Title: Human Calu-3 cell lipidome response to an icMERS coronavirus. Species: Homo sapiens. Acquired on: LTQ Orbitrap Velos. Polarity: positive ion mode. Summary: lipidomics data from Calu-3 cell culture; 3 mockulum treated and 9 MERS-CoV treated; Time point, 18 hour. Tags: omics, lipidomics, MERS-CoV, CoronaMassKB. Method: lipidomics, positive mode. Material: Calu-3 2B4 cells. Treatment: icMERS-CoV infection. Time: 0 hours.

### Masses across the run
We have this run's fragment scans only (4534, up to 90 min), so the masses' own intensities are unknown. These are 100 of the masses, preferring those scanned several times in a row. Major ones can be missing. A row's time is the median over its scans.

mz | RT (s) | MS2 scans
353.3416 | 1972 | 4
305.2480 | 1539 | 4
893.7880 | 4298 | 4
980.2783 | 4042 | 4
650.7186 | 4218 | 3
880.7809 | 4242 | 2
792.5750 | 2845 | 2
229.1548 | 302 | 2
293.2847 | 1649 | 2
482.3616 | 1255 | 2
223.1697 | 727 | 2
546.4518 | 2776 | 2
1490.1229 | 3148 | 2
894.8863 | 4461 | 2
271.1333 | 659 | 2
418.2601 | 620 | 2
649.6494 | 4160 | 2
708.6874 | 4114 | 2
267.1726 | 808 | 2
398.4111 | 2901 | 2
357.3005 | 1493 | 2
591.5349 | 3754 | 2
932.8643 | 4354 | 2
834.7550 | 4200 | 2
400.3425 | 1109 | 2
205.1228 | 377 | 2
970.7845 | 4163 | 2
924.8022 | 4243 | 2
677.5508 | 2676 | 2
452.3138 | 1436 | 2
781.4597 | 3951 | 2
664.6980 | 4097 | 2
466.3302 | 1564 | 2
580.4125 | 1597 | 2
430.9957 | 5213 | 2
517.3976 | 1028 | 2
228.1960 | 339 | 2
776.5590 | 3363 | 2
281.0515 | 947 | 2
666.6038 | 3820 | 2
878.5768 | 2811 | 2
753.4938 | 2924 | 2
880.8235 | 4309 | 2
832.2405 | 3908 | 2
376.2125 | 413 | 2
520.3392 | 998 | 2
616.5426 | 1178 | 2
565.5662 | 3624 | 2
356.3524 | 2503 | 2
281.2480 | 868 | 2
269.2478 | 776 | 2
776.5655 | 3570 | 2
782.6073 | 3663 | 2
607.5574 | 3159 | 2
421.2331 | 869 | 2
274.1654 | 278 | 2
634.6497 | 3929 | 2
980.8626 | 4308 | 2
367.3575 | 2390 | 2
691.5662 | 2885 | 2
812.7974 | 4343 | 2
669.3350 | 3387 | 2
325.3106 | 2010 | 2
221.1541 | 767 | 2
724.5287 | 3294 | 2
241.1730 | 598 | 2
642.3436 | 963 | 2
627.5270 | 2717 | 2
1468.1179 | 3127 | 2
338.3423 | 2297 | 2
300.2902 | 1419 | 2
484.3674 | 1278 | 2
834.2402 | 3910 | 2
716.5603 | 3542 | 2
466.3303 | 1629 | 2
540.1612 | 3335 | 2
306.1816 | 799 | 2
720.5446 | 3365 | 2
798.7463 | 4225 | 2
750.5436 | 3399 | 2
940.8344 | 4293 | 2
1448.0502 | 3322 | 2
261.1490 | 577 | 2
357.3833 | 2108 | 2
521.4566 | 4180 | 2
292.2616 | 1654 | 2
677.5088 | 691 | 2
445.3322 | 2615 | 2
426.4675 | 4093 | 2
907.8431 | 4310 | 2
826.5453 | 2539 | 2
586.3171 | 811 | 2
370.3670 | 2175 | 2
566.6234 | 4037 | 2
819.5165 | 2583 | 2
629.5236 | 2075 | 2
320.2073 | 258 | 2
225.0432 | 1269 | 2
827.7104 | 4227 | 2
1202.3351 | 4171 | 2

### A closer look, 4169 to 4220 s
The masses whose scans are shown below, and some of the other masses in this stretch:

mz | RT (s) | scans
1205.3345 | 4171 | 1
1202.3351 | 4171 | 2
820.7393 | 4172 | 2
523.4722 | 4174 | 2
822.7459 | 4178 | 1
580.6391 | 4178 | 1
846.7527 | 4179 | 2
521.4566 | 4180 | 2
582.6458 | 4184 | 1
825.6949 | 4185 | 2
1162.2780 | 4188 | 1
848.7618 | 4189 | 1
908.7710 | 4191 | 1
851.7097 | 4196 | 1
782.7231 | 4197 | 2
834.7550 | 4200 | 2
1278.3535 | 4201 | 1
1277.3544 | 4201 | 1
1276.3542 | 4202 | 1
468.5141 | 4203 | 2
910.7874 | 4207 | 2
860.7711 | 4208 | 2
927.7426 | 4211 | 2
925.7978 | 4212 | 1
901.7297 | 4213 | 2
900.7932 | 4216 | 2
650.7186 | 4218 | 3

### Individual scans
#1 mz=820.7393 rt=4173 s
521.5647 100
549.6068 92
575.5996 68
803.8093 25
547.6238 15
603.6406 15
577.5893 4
The ion is C51H98NO6+. Class: Glycerolipids. This scan alone may not settle the call.
Assigned peaks: 521.5647 C36H73O+

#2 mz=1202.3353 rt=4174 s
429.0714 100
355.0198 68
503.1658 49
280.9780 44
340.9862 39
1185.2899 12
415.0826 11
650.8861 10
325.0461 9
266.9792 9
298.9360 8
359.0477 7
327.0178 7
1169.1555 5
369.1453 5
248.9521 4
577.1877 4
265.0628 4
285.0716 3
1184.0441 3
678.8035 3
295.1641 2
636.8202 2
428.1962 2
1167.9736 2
Reads as siloxane background ion. This scan alone may not settle the call.

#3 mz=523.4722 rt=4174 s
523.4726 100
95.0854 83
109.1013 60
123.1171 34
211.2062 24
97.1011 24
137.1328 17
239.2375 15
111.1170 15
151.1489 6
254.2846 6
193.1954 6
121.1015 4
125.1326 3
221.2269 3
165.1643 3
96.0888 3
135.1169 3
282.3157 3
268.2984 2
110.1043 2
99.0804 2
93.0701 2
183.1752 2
Best ion formula, uncertain: C33H63O4+.
Assigned peaks: 95.0854 C7H11+ | 97.1011 C7H13+ | 109.1013 C8H13+ | 111.1170 C8H15+ | 121.1015 C9H13+ | 123.1171 C9H15+ | 125.1326 C9H17+ | 137.1328 C10H17+ | 151.1489 C11H19+ | 193.1954 C14H25+ | 211.2062 C14H27O+ | 221.2269 C16H29+ | 239.2375 C16H31O+ | 523.4726 precursor

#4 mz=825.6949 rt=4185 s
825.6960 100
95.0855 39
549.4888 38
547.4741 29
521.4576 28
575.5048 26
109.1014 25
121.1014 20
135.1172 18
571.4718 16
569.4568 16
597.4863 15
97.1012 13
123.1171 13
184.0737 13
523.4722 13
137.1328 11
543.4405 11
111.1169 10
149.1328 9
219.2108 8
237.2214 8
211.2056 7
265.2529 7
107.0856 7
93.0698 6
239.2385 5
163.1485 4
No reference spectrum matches. No formula scored well. Fragments with one fitting formula: 163.1485 C12H19+, 149.1328 C11H17+, 137.1328 C10H17+, 135.1172 C10H15+, 123.1171 C9H15+, 121.1014 C9H13+, 111.1169 C8H15+, 109.1014 C8H13+, 107.0856 C8H11+, 97.1012 C7H13+, 95.0855 C7H11+, 93.0698 C7H9+.

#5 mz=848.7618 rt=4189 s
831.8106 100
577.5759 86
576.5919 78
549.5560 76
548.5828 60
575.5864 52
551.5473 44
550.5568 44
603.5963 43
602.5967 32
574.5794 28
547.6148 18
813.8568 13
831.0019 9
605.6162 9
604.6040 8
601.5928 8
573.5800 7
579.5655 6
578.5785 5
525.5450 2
Best ion formula, uncertain: C53H100NO6+. The selected precursor is its M+2 isotope peak.

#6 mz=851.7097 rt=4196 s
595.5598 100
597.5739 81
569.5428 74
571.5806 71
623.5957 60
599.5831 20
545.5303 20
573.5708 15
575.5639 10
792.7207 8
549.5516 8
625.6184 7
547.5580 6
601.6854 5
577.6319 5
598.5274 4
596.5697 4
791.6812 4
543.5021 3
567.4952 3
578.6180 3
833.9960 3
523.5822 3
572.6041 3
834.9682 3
Best ion formula, uncertain: C53H96NaO6+. This scan alone may not settle the call.

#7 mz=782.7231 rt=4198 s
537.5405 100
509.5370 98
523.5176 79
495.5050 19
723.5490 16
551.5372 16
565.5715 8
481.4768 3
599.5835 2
Best ion formula, uncertain: C48H96NO6+.

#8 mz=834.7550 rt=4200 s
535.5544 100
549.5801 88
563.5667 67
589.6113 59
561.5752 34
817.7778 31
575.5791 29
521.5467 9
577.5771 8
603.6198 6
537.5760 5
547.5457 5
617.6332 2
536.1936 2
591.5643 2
Best ion formula, uncertain: C52H100NO6+.

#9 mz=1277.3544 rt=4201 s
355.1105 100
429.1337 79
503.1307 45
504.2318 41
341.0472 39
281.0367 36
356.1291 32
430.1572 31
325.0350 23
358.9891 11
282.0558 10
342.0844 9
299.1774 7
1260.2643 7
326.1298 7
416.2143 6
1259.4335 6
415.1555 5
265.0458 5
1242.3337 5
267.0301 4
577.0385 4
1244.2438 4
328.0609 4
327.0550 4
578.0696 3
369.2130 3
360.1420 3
Reads as siloxane background ion. This scan alone may not settle the call.

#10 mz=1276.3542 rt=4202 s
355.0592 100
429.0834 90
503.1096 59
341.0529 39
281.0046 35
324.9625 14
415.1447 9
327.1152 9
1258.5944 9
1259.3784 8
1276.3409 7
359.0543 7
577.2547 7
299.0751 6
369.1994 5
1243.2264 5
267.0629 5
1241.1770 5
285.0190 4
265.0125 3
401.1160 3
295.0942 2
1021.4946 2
Reads as siloxane background ion. This scan alone may not settle the call.

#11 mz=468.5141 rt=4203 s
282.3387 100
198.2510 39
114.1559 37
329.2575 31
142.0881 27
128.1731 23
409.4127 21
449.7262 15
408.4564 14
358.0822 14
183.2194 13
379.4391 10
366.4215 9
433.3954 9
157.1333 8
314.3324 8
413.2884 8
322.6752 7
The ion is C31H66NO+. This scan alone may not settle the call. Some main peaks are unassigned, so the spectrum may be mixed.

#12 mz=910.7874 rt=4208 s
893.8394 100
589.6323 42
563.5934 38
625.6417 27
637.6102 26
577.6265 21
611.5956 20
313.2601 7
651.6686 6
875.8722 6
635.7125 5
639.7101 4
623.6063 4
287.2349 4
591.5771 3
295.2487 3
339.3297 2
Best ion formula, uncertain: C58H104NO6+.

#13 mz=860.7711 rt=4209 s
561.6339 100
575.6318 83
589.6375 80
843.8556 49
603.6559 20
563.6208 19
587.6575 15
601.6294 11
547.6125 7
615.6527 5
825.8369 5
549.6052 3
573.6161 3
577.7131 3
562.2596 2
Best ion formula, uncertain: C54H102NO6+.

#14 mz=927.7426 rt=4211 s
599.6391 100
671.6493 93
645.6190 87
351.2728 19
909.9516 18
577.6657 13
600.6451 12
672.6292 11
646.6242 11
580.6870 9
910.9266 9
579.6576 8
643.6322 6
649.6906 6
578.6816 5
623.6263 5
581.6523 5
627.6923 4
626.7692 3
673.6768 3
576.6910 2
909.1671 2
The ion is C59H100NaO6+. This scan alone may not settle the call.
Assigned peaks: 577.6657 C41H85+

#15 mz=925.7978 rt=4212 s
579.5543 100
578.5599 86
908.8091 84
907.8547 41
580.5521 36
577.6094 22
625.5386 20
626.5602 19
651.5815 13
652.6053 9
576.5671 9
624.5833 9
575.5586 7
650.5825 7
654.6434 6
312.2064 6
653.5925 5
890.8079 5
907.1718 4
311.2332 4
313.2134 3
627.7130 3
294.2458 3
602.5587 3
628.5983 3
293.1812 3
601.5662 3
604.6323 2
Best ion formula, uncertain: C58H105N2O6+. Another ion of the same compound would help confirm this.

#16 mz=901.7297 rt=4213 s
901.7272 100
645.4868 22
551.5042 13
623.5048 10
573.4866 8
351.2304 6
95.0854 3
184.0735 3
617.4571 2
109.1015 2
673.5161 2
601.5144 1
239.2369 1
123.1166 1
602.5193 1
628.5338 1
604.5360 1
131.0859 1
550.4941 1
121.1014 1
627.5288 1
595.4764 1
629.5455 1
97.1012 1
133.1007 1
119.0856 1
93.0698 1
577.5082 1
Best ion formula, uncertain: C57H98NaO6+.
Assigned peaks: 95.0854 C7H11+ | 109.1015 C8H13+ | 121.1014 C9H13+ | 123.1166 C9H15+ | 131.0859 C10H11+ | 239.2369 C16H31O+ | 351.2304 C22H32NaO2+ | 617.4571 C39H62NaO4+ | 645.4868 C41H66NaO4+ | 673.5161 C43H70NaO4+ | 901.7272 precursor

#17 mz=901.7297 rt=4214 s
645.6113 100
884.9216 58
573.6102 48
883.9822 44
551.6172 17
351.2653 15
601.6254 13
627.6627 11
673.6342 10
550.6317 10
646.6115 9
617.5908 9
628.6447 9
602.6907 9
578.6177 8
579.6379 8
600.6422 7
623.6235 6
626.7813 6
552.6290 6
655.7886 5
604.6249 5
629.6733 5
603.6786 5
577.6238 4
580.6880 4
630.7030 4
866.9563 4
Best ion formula, uncertain: C57H98NaO6+. This scan alone may not settle the call.

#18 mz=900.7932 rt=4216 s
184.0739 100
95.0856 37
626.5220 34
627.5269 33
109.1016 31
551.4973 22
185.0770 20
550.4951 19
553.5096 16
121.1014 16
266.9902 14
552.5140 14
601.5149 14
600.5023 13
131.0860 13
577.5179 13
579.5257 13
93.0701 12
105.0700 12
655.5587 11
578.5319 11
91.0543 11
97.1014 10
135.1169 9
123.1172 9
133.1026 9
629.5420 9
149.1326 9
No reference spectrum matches. No formula scored well. Fragments with one fitting formula: 149.1326 C11H17+, 135.1169 C10H15+, 131.0860 C10H11+, 123.1172 C9H15+, 121.1014 C9H13+, 109.1016 C8H13+, 105.0700 C8H9+, 97.1014 C7H13+, 95.0856 C7H11+, 93.0701 C7H9+, 91.0543 C7H7+.

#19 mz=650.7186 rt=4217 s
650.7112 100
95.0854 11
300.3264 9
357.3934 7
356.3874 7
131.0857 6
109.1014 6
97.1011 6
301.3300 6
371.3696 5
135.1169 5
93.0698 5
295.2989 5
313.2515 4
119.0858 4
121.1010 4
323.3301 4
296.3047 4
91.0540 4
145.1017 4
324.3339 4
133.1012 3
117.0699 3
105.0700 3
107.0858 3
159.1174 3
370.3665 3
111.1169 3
Reads as inorganic or metal-containing ion. This scan alone may not settle the call.

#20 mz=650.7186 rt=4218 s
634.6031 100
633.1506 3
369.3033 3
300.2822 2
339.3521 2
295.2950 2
Reads as inorganic or metal-containing ion. This scan alone may not settle the call.

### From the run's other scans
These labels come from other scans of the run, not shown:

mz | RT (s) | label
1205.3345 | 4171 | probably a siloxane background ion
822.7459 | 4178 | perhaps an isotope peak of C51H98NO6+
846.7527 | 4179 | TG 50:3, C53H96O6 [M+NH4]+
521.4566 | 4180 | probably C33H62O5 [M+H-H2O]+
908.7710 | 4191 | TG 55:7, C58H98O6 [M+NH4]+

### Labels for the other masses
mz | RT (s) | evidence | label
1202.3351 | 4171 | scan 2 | probably a siloxane background ion
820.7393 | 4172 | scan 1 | probably C51H98NO6+
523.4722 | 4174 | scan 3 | tentatively C33H63O4+
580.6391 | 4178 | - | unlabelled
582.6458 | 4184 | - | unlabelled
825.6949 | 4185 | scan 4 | unlabelled
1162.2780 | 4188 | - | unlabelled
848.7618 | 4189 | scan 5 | perhaps an isotope peak of C53H100NO6+
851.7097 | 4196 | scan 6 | tentatively C53H96NaO6+
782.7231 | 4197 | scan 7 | tentatively C48H96NO6+
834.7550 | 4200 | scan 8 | tentatively C52H100NO6+
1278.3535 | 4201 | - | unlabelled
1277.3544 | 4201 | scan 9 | probably a siloxane background ion
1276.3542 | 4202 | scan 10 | probably a siloxane background ion
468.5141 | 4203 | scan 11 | probably C31H66NO+ (the spectrum may be mixed)
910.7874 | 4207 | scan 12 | tentatively C58H104NO6+
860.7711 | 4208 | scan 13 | tentatively C54H102NO6+
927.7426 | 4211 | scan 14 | probably C59H100NaO6+
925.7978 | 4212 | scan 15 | tentatively C58H105N2O6+
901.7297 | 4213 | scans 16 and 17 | tentatively C57H98NaO6+
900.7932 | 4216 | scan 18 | unlabelled
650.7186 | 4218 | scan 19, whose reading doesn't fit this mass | unlabelled